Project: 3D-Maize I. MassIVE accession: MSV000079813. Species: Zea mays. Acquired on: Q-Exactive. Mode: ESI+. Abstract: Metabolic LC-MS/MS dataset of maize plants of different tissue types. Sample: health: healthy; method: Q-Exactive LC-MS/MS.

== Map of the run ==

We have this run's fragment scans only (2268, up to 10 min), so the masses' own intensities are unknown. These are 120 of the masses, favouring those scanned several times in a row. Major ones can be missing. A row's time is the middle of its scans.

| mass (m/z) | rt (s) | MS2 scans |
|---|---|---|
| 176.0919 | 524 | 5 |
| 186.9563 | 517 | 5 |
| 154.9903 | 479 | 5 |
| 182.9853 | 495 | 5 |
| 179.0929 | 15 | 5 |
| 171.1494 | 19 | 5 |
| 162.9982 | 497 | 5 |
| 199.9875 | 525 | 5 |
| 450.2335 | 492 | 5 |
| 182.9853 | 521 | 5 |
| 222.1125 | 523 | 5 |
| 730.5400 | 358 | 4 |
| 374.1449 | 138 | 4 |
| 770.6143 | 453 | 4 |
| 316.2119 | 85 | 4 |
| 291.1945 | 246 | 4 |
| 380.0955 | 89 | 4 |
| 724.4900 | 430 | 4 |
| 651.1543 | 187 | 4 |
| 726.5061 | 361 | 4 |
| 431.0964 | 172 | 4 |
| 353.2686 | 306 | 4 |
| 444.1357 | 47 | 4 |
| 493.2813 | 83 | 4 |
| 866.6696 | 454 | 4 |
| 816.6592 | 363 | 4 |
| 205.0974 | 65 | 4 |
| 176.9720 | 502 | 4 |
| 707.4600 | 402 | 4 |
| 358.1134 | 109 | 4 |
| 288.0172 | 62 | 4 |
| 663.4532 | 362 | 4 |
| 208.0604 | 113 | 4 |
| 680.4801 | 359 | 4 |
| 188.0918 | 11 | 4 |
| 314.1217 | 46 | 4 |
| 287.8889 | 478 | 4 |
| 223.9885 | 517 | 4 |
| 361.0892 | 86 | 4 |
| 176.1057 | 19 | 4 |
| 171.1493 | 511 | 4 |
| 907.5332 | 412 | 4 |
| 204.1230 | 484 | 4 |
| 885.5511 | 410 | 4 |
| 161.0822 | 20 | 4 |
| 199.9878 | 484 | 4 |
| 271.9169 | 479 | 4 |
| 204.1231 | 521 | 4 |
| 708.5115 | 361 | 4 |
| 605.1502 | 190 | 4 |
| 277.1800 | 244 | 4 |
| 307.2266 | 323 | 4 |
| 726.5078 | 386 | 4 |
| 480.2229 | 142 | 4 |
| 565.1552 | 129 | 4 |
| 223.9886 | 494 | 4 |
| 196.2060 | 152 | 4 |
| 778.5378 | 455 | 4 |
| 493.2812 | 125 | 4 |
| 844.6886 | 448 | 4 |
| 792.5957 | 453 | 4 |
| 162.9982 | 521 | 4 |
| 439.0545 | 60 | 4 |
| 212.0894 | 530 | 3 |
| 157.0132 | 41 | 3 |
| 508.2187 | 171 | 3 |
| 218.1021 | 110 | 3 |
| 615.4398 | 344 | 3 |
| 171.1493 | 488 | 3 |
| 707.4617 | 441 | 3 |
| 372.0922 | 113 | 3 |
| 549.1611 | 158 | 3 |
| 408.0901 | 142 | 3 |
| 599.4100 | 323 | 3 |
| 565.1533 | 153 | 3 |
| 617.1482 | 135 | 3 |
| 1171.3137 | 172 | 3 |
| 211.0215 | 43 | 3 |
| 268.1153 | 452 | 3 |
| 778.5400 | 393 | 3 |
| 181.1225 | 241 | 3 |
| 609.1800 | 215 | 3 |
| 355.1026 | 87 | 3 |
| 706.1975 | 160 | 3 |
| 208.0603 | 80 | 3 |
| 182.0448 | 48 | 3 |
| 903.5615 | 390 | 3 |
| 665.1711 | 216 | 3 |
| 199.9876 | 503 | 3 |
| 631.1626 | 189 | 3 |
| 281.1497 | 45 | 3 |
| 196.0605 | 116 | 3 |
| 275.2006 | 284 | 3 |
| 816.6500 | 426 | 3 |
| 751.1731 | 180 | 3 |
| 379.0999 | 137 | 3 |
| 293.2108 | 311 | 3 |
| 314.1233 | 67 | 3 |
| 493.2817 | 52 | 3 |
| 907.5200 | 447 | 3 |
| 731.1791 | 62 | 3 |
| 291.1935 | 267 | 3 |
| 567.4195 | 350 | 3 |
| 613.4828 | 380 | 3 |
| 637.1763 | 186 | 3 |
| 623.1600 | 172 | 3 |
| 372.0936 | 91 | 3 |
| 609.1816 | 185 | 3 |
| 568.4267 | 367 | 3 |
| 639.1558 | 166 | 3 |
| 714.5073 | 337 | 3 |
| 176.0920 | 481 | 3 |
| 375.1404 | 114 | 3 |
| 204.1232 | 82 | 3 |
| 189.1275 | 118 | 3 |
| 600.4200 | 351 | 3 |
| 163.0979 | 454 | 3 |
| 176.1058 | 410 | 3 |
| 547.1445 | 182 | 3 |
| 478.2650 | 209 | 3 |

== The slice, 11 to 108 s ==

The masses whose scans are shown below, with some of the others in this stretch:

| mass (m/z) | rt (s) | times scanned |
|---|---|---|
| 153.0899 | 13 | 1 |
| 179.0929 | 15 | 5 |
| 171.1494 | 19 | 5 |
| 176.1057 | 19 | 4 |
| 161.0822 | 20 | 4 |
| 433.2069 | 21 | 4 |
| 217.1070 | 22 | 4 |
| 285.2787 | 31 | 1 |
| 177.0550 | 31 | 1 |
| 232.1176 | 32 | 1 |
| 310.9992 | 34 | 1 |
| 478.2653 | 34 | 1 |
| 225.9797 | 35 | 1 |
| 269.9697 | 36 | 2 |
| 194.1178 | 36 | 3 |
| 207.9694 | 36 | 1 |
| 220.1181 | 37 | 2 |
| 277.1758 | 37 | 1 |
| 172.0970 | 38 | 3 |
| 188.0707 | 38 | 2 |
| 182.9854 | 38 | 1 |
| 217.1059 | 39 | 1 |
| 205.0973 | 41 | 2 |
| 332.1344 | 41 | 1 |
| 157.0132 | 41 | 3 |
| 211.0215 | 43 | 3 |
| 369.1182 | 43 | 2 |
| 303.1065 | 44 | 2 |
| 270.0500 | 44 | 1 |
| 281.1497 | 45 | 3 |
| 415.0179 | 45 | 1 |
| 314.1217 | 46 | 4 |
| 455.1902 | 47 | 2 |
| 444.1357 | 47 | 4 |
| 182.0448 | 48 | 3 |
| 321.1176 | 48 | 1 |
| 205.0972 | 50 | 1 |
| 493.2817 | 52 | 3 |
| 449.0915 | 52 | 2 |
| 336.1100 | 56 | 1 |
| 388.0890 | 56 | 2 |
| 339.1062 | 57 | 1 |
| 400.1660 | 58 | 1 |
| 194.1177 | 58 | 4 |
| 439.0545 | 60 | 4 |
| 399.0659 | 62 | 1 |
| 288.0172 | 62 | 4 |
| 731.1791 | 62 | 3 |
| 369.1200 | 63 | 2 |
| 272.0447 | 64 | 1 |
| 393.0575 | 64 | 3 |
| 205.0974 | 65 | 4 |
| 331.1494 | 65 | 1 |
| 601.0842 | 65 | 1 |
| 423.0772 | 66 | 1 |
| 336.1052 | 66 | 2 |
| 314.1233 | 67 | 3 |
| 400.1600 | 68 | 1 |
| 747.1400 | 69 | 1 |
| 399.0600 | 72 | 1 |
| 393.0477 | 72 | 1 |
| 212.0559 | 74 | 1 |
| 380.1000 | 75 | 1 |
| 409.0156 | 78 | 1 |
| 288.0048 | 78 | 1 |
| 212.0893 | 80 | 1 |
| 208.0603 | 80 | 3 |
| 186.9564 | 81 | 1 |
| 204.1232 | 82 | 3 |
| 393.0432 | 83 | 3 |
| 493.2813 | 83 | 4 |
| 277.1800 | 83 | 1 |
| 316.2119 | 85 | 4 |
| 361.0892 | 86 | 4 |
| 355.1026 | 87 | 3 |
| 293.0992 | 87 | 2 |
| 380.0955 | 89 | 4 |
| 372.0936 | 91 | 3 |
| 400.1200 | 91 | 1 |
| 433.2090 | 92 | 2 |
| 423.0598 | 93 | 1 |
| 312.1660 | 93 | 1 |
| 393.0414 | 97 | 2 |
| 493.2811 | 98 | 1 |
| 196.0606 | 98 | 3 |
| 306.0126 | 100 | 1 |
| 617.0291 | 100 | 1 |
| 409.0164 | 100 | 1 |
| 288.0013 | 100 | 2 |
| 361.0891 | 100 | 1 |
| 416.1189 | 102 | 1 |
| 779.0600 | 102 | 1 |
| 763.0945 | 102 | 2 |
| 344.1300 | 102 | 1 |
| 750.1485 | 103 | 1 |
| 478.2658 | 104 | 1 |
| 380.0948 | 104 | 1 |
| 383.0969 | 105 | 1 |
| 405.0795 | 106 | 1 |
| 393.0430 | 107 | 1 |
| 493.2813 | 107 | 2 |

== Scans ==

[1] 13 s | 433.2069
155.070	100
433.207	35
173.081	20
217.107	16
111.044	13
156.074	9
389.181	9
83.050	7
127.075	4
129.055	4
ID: Tentatively 1,4,7,14,17,20-hexaoxacyclohexacosane-8,13,21,26-tetrone, O=C1CCCCC(=O)OCCOCCOC(=O)CCCCC(=O)OCCOCCO1 (C20H32O10, [M+H]+). Estimated probability 0.67.
Fragment ions:
83.050 C5H7O+
111.044 C6H7O2+
127.075 C7H11O2+
129.055 C6H9O3+
155.070 C8H11O3+
173.081 C8H13O4+
217.107 C10H17O5+
389.181 C18H29O9+ loss of C2H4O
433.207 C20H33O10+ precursor
Possible structures for C20H32O10 [M+H]+ (probability):
1,4,7,14,17,20-hexaoxacyclohexacosane-8,13,21,26-tetrone, O=C1CCCCC(=O)OCCOCCOC(=O)CCCCC(=O)OCCOCCO1: 0.67
something else: 0.33

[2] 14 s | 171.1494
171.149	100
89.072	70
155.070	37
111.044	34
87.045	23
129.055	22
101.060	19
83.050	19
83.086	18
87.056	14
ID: Best ion formula, uncertain: C9H19N2O+.

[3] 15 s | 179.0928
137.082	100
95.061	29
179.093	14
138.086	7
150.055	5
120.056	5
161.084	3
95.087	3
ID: Ion C8H11N4O+, likely [M+H]+ of C8H10N4O; structure open. Estimated probability 0.90.
Fragment ions:
95.061 C5H7N2+ loss of C3H4N2O
120.056 C6H6N3+ loss of C2H5NO
137.082 C6H9N4+ loss of C2H2O
179.093 C8H11N4O+ precursor

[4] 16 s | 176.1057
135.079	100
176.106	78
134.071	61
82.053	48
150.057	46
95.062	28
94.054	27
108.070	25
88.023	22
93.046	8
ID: By mass alone: 134.071 C7H8N3+.

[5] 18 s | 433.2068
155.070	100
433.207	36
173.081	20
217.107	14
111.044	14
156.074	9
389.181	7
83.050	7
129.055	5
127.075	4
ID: Tentatively 1,4,7,14,17,20-hexaoxacyclohexacosane-8,13,21,26-tetrone, O=C1CCCCC(=O)OCCOCCOC(=O)CCCCC(=O)OCCOCCO1 (C20H32O10, [M+H]+). Estimated probability 0.67.
Fragment ions:
83.050 C5H7O+
111.044 C6H7O2+
129.055 C6H9O3+
155.070 C8H11O3+
173.081 C8H13O4+
217.107 C10H17O5+
389.181 C18H29O9+ loss of C2H4O
433.207 C20H33O10+ precursor
Possible structures for C20H32O10 [M+H]+ (probability):
1,4,7,14,17,20-hexaoxacyclohexacosane-8,13,21,26-tetrone, O=C1CCCCC(=O)OCCOCCOC(=O)CCCCC(=O)OCCOCCO1: 0.67
something else: 0.33

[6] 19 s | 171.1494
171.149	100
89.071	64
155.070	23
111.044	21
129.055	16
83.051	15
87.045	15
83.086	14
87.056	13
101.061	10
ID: Best ion formula, uncertain: C9H19N2O+.

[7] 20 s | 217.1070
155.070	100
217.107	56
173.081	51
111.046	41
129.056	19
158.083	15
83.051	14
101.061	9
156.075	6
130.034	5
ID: Best ion formula, uncertain: C9H14N4NaO+. A better scan would help confirm this.

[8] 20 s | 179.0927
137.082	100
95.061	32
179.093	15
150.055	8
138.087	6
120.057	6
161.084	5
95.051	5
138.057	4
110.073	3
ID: Best ion formula, uncertain: C8H11N4O+. Estimated probability 0.71.
Fragment ions:
95.061 C5H7N2+ loss of C3H4N2O
137.082 C6H9N4+ loss of C2H2O
179.093 C8H11N4O+ precursor

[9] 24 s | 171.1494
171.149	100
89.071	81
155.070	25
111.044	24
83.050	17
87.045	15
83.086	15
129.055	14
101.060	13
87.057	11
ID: Best ion formula, uncertain: C9H19N2O+. Estimated probability 0.69.
Fragment ions:
83.050 C5H7O+ loss of C4H12N2
83.086 C6H11+ loss of C3H8N2O
89.071 C3H9N2O+ loss of C6H10
171.149 C9H19N2O+ precursor
Possible structures for C9H18N2O [M+H]+ (probability):
2-amino-N-cyclohexylpropanamide, CC(N)C(=O)NC1CCCCC1: 0.08
3-Cyclohexyl-1,1-dimethylurea, CN(C)C(=O)NC1CCCCC1: 0.06
something else: 0.86

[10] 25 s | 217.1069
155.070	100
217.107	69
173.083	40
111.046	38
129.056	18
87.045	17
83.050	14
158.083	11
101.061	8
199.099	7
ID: Best ion formula, uncertain: C9H14N4NaO+. A better scan would help confirm this.

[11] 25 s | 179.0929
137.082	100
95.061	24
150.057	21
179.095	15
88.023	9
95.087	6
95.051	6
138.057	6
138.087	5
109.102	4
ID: Best ion formula, uncertain: C8H11N4O+. Estimated probability 0.71.
Fragment ions:
95.061 C5H7N2+ loss of C3H4N2O
137.082 C6H9N4+ loss of C2H2O
179.095 C8H11N4O+ precursor

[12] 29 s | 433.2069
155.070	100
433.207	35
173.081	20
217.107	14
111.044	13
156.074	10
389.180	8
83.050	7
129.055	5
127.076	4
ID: Tentatively 1,4,7,14,17,20-hexaoxacyclohexacosane-8,13,21,26-tetrone, O=C1CCCCC(=O)OCCOCCOC(=O)CCCCC(=O)OCCOCCO1 (C20H32O10, [M+H]+). Estimated probability 0.67.
Fragment ions:
83.050 C5H7O+
111.044 C6H7O2+
129.055 C6H9O3+
155.070 C8H11O3+
173.081 C8H13O4+
217.107 C10H17O5+
389.180 C18H29O9+ loss of C2H4O
433.207 C20H33O10+ precursor
Possible structures for C20H32O10 [M+H]+ (probability):
1,4,7,14,17,20-hexaoxacyclohexacosane-8,13,21,26-tetrone, O=C1CCCCC(=O)OCCOCCOC(=O)CCCCC(=O)OCCOCCO1: 0.67
something else: 0.33

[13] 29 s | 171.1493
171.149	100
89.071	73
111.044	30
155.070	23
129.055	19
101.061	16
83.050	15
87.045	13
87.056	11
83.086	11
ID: Best ion formula, uncertain: C9H19N2O+. Estimated probability 0.69.
Fragment ions:
83.050 C5H7O+ loss of C4H12N2
83.086 C6H11+ loss of C3H8N2O
87.056 C3H7N2O+ loss of C6H12
89.071 C3H9N2O+ loss of C6H10
171.149 C9H19N2O+ precursor
Possible structures for C9H18N2O [M+H]+ (probability):
2-amino-N-cyclohexylpropanamide, CC(N)C(=O)NC1CCCCC1: 0.08
3-Cyclohexyl-1,1-dimethylurea, CN(C)C(=O)NC1CCCCC1: 0.06
something else: 0.86

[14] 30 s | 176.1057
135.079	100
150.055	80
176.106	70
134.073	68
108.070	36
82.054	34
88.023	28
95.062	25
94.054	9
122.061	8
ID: Unknown.

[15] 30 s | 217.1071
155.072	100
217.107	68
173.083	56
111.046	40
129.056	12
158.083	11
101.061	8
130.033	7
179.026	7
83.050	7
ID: Best ion formula, uncertain: C9H14N4NaO+. A better scan would help confirm this. Some main peaks are unassigned, so the spectrum may be mixed.

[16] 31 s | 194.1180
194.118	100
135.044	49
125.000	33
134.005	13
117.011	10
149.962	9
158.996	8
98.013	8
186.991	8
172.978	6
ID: Best ion formula, uncertain: C11H16NO2+.

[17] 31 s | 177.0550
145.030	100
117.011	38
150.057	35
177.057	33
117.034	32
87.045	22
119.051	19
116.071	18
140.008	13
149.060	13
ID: Best ion formula, uncertain: C10H9O3+. Some main peaks are unassigned, so the spectrum may be mixed.

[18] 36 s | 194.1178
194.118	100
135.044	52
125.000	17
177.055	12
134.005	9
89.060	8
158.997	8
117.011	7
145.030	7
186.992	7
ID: Ion formula C11H16NO2+; adduct and structure open.

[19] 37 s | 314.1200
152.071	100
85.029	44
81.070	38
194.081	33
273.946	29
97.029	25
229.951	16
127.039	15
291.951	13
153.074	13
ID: Tentative formulas, best first: C18H17FNO3+ 0.11. By mass alone: 127.039 C6H7O3+, 97.029 C5H5O2+, 85.029 C4H5O2+, 81.070 C6H9+.

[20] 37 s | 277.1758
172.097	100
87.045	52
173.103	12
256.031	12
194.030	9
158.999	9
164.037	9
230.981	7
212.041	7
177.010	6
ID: Best ion formula, uncertain: C12H25N2O5+. A better scan would help confirm this. Estimated probability 0.88.
Fragment ions:
87.045 C4H7O2+
172.097 C8H14NO3+

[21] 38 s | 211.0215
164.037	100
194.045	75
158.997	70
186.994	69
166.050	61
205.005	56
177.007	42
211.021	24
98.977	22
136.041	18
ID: Ion formula C7H8NaO6+; adduct and structure open. This ion alone may not settle the call. Some main peaks are unassigned, so the spectrum may be mixed.

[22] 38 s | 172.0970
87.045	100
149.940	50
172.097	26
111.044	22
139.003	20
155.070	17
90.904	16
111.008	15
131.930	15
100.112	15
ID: Ion formula C8H14NO3+; adduct and structure open. A better scan would help confirm this. Estimated probability 0.97.
Fragment ions:
87.045 C4H7O2+ loss of C4H7NO
100.112 C6H14N+ loss of C2O3
111.044 C6H7O2+ loss of C2H7NO
155.070 C8H11O3+ loss of NH3
172.097 C8H14NO3+ precursor

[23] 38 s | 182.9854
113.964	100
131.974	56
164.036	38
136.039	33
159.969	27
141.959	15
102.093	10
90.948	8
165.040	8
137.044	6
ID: Likely inorganic or metal-containing ion. Estimated probability 0.80.

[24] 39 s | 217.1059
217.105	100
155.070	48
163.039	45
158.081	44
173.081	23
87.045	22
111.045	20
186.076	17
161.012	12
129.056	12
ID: By mass alone: 111.045 C6H7O2+, 87.045 C4H7O2+.

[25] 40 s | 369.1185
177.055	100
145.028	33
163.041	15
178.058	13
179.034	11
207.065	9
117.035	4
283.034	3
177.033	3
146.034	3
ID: Ion C17H21O9+, likely [M+H]+ of C17H20O9; structure open. A better scan would help confirm this. Estimated probability 0.92.
Fragment ions:
145.028 C9H5O2+
177.055 C10H9O3+
179.034 C9H7O4+
207.065 C11H11O4+
Possible structures for C17H20O9 [M+H]+ (probability):
4-Feruloylquinic acid, COc1cc(C=CC(=O)OC2C(O)CC(O)(C(=O)O)CC2O)ccc1O: 0.09
3-O-Feruloylquinic acid, COc1cc(C=CC(=O)OC2CC(O)(C(=O)O)CC(O)C2O)ccc1O: 0.07
COc1ccc(C=CC(=O)OC2C(O)CC(O)(C(=O)O)CC2O)cc1O: 0.03
something else: 0.81

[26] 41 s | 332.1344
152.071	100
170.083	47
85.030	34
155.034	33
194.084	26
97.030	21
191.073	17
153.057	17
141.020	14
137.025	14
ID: Ion formula C14H22NO8+; adduct and structure open. A better scan would help confirm this.

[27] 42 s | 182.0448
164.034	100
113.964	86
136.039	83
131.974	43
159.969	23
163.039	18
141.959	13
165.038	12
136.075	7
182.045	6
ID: [M+H]+ of C8H7NO4, probably DIBOA, O=C1C(O)Oc2ccccc2N1O. Some main peaks are unassigned, so the spectrum may be mixed.

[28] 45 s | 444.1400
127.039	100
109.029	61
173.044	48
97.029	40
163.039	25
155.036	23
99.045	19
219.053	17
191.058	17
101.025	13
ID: By mass alone: 109.029 C6H5O2+, 97.029 C5H5O2+.

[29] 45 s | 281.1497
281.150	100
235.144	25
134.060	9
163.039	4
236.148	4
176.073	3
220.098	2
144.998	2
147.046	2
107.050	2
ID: Best ion formula, uncertain: C14H21N2O4+. A better scan would help confirm this. Estimated probability 0.79.
Fragment ions:
107.050 C7H7O+
134.060 C8H8NO+
163.039 C9H7O3+
220.098 C12H14NO3+ loss of C2H7NO
235.144 C13H19N2O2+ loss of CH2O2
281.150 C14H21N2O4+ precursor

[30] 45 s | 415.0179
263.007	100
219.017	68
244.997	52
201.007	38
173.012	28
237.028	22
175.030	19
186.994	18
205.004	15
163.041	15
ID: Likely metal adduct ion. Estimated probability 0.69.

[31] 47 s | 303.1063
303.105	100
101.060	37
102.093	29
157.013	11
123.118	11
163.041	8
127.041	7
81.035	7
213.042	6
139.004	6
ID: By mass alone: 101.060 C5H9O2+.

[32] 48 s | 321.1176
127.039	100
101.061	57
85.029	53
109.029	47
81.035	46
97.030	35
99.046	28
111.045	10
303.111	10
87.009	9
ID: Best ion formula, uncertain: C13H21O9+. This ion alone may not settle the call. Estimated probability 0.74.
Fragment ions:
85.029 C4H5O2+
109.029 C6H5O2+
111.045 C6H7O2+
127.039 C6H7O3+

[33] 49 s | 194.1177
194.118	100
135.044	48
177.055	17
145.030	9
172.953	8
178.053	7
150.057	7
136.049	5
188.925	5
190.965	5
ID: Ion formula C11H16NO2+; adduct and structure open.

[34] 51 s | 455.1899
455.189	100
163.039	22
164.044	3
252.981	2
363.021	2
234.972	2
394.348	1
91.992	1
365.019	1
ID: Tentatively 1,4,7,14,17,20-hexaoxacyclohexacosane-8,13,21,26-tetrone, O=C1CCCCC(=O)OCCOCCOC(=O)CCCCC(=O)OCCOCCO1 (C20H32O10, [M+Na]+). This ion alone may not settle the call. Estimated probability 0.61.
Fragment ions:
163.039 C9H7O3+
455.189 C20H32NaO10+ precursor

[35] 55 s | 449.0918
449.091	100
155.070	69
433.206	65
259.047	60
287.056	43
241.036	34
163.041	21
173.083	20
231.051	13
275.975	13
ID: [M+Na]+ of C15H22O14; a weak lead is COC(=O)C1OC(OC2(C(=O)OC)OC(C(=O)OC)C(O)C2O)C(O)C(O)C1O or something close to it.

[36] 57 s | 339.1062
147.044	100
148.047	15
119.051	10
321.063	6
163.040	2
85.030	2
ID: Best ion formula, uncertain: C16H19O8+. A better scan would help confirm this. Estimated probability 0.51.
Fragment ions:
147.044 C9H7O2+

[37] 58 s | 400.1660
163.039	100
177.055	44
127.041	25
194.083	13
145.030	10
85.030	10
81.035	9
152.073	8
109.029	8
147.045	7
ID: Best ion formula, uncertain: C24H22N3O3+. Estimated probability 0.51.
Fragment ions:
85.030 C4H5O2+
109.029 C6H5O2+
145.030 C9H5O2+
147.045 C9H7O2+
163.039 C9H7O3+
177.055 C10H9O3+

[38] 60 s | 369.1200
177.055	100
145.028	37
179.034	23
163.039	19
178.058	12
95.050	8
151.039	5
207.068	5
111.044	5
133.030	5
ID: Ion C17H21O9+, likely [M+H]+ of C17H20O9; structure open. Estimated probability 0.96.
Fragment ions:
95.050 C6H7O+
111.044 C6H7O2+
145.028 C9H5O2+
151.039 C8H7O3+
163.039 C9H7O3+
177.055 C10H9O3+
179.034 C9H7O4+
Possible structures for C17H20O9 [M+H]+ (probability):
4-Feruloylquinic acid, COc1cc(C=CC(=O)OC2C(O)CC(O)(C(=O)O)CC2O)ccc1O: 0.09
3-O-Feruloylquinic acid, COc1cc(C=CC(=O)OC2CC(O)(C(=O)O)CC(O)C2O)ccc1O: 0.08
COc1ccc(C=CC(=O)OC2C(O)CC(O)(C(=O)O)CC2O)cc1O: 0.03
something else: 0.80

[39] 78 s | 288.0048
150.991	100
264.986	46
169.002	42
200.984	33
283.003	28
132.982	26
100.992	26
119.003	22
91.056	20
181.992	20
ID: Probably not a sample metabolite as such: calcium adduct ion, CaC9H9N2O5Na+. Estimated probability 0.73.

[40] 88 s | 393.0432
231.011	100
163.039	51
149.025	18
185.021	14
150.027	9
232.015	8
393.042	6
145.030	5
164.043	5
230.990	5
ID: Tentatively 2-O-Caffeoylhydroxycitric acid, O=C(O)CC(O)(C(=O)O)C(OC(=O)C=Cc1ccc(O)c(O)c1)C(=O)O (C15H14O11, [M+Na]+). Estimated probability 0.59.
Fragment ions:
163.039 C9H7O3+
185.021 C9H6NaO3+
231.011 C6H8NaO8+
393.042 C15H14NaO11+ precursor
Possible structures for C15H14O11 [M+Na]+ (probability):
2-O-Caffeoylhydroxycitric acid, O=C(O)CC(O)(C(=O)O)C(OC(=O)C=Cc1ccc(O)c(O)c1)C(=O)O: 0.59
something else: 0.41

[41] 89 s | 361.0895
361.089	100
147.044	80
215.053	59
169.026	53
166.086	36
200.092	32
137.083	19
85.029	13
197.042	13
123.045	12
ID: [M+Na]+ of C16H18O8; a weak lead is 4-P-Coumaroylquinic acid, O=C(C=Cc1ccc(O)cc1)OC1C(O)CC(O)(C(=O)O)CC1O or something close to it. Estimated probability 0.62.
Fragment ions:
85.029 C4H5O2+
123.045 C7H7O2+
147.044 C9H7O2+
169.026 C9H6NaO2+
197.042 C7H10NaO5+
215.053 C7H12NaO6+
361.089 C16H18NaO8+ precursor

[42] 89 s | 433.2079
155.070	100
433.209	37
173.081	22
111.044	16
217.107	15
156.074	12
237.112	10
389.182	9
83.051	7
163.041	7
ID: Tentatively Lactone G (AA-DEG), O=C1CCCCC(=O)OCCOCCO1 (C10H16O5, [2M+H]+). This ion alone may not settle the call. Estimated probability 0.53.
Fragment ions:
111.044 C6H7O2+
155.070 C8H11O3+
173.081 C8H13O4+
217.107 C10H17O5+
237.112 C13H17O4+
389.182 C18H29O9+ loss of C2H4O
433.209 C20H33O10+ precursor

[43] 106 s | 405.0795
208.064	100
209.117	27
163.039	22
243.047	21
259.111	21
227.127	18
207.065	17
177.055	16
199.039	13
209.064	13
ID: Ion formula C17H18NaO10+; adduct and structure open. This ion alone may not settle the call. Some main peaks are unassigned, so the spectrum may be mixed.

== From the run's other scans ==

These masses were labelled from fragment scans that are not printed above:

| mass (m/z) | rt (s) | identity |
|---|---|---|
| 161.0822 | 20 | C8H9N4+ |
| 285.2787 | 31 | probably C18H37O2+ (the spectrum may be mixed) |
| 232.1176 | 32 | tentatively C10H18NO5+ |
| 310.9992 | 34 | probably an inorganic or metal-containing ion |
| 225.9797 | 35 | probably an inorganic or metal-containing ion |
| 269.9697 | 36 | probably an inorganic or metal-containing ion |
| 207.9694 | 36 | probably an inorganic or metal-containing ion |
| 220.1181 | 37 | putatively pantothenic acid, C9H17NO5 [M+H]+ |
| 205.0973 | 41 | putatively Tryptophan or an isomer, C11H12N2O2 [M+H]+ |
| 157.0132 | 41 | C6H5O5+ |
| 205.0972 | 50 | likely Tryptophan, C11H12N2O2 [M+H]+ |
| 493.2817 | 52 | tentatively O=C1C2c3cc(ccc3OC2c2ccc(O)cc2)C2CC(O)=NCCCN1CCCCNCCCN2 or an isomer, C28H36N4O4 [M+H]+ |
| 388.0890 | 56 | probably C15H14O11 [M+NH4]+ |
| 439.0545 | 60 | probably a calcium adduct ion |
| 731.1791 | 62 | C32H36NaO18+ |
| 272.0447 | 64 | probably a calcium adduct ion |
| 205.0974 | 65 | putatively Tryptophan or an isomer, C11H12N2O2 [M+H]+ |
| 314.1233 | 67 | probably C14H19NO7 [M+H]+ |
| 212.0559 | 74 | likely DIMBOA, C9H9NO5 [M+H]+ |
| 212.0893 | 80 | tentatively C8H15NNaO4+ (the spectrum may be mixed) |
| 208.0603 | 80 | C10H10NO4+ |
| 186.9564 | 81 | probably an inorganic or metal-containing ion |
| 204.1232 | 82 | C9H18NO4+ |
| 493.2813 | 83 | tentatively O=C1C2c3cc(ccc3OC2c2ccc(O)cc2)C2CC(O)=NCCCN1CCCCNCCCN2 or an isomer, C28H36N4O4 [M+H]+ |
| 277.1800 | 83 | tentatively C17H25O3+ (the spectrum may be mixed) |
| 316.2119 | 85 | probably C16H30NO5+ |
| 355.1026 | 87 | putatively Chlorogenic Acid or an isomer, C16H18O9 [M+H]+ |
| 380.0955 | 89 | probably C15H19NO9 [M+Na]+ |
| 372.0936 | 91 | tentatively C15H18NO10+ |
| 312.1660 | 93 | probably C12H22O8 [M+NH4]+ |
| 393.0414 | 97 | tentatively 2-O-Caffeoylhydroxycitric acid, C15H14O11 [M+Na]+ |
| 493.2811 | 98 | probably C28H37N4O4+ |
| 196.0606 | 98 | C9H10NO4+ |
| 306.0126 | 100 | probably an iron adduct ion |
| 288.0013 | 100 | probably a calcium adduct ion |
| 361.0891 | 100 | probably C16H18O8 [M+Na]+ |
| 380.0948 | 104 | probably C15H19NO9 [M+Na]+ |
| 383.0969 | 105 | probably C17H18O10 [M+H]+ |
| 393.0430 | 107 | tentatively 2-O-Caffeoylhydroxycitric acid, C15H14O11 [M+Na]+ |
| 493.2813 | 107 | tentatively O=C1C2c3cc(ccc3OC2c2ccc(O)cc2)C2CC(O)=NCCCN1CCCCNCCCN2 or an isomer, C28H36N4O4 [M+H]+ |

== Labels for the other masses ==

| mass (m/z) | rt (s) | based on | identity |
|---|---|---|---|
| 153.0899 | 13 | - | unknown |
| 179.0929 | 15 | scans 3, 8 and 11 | probably C8H10N4O [M+H]+ |
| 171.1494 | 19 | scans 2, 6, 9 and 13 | tentatively C9H19N2O+ |
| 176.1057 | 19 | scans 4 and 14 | unknown |
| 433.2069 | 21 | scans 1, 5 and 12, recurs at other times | tentatively 1,4,7,14,17,20-hexaoxacyclohexacosane-8,13,21,26-tetrone, C20H32O10 [M+H]+, usually a lab contaminant (perhaps background, or a peak's tail) |
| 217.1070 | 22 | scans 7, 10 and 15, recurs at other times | tentatively C9H14N4NaO+ (perhaps background, or a peak's tail) |
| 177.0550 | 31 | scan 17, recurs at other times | tentatively C10H9O3+ (the spectrum may be mixed) (perhaps background, or a peak's tail) |
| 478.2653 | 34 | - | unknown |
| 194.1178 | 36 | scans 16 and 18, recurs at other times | tentatively C11H16NO2+ (perhaps background, or a peak's tail) |
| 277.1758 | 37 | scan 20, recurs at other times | tentatively C12H25N2O5+ (perhaps background, or a peak's tail) |
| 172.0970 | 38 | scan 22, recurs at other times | probably C8H14NO3+ (perhaps background, or a peak's tail) |
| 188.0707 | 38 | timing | probably [M+H-NH3]+ of the molecule that gives 205.0973 (putatively Tryptophan or an isomer) |
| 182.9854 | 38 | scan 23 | probably an inorganic or metal-containing ion |
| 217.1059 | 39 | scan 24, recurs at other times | unknown (perhaps background, or a peak's tail) |
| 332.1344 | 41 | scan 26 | probably C14H22NO8+ |
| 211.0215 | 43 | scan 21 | probably C7H8NaO6+ (the spectrum may be mixed) |
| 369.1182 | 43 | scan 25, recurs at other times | probably C17H20O9 [M+H]+ (perhaps background, or a peak's tail) |
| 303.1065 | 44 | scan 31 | unknown |
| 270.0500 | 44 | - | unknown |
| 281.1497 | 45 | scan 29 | tentatively C14H21N2O4+ |
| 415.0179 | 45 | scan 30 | probably a metal adduct ion |
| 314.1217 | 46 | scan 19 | unknown |
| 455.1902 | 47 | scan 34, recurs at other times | tentatively 1,4,7,14,17,20-hexaoxacyclohexacosane-8,13,21,26-tetrone, C20H32O10 [M+Na]+, usually a lab contaminant (perhaps background, or a peak's tail) |
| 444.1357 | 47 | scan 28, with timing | probably [M+NH4]+ of the molecule that gives 449.0915 (C15H22O14) |
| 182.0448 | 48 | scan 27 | likely DIBOA, C8H7NO4 [M+H]+ (the spectrum may be mixed) |
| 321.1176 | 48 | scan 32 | tentatively C13H21O9+ |
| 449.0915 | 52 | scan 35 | tentatively COC(=O)C1OC(OC2(C(=O)OC)OC(C(=O)OC)C(O)C2O)C(O)C(O)C1O or an isomer, C15H22O14 [M+Na]+ |
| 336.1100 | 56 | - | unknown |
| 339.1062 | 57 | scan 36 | tentatively C16H19O8+ |
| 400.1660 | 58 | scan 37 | tentatively C24H22N3O3+ |
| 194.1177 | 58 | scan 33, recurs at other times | probably C11H16NO2+ (perhaps background, or a peak's tail) |
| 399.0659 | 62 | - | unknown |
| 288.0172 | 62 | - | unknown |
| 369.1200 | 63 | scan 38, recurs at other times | probably C17H20O9 [M+H]+ (perhaps background, or a peak's tail) |
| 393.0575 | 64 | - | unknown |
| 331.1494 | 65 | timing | probably [M+NH4]+ of the molecule that gives 314.1233 (C14H19NO7) |
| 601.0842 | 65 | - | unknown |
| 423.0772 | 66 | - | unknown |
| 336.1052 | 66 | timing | probably [M+Na]+ of the molecule that gives 314.1233 (C14H19NO7) |
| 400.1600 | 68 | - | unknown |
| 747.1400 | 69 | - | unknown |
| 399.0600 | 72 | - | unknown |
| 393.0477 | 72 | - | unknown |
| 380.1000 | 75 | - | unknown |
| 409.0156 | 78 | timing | probably [M+K]+ of the molecule that gives 393.0432 (tentatively 2-O-Caffeoylhydroxycitric acid) |
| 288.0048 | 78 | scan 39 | probably a calcium adduct ion |
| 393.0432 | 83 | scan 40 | tentatively 2-O-Caffeoylhydroxycitric acid, C15H14O11 [M+Na]+ |
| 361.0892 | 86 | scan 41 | tentatively 4-P-Coumaroylquinic acid or an isomer, C16H18O8 [M+Na]+ |
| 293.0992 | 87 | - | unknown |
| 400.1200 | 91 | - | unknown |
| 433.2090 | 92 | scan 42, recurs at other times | tentatively Lactone G (AA-DEG), C10H16O5 [2M+H]+, usually a lab contaminant (perhaps background, or a peak's tail) |
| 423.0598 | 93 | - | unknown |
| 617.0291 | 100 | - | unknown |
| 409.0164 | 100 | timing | probably [M+K]+ of the molecule that gives 393.0414 (tentatively 2-O-Caffeoylhydroxycitric acid) |
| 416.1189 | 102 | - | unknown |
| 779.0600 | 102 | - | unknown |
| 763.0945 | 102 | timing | probably [2M+Na]+ of the molecule that gives 393.0414 (tentatively 2-O-Caffeoylhydroxycitric acid) |
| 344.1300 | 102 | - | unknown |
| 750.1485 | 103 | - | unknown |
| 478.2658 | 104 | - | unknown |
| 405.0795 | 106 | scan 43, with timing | probably [M+Na]+ of the molecule that gives 383.0969 (C17H18O10) |

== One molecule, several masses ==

- At 41 s, 2 masses probably come from one molecule, putatively Tryptophan or an isomer (C11H12N2O2): 205.0973 [M+H]+ and 188.0707 [M+H-NH3]+.
- At 52 s, 2 masses probably come from one molecule, tentatively COC(=O)C1OC(OC2(C(=O)OC)OC(C(=O)OC)C(O)C2O)C(O)C(O)C1O or an isomer (C15H22O14): 449.0915 [M+Na]+ and 444.1357 [M+NH4]+.
- At 67 s, 3 masses probably come from one molecule, C14H19NO7: 314.1233 [M+H]+, 336.1052 [M+Na]+ and 331.1494 [M+NH4]+.
- At 83 s, 2 masses probably come from one molecule, tentatively 2-O-Caffeoylhydroxycitric acid (C15H14O11): 393.0432 [M+Na]+ and 409.0156 [M+K]+.
- At 97 s, 3 masses probably come from one molecule, tentatively 2-O-Caffeoylhydroxycitric acid (C15H14O11): 393.0414 [M+Na]+, 409.0164 [M+K]+ and 763.0945 [2M+Na]+.
- At 105 s, 2 masses probably come from one molecule, C17H18O10: 383.0969 [M+H]+ and 405.0795 [M+Na]+.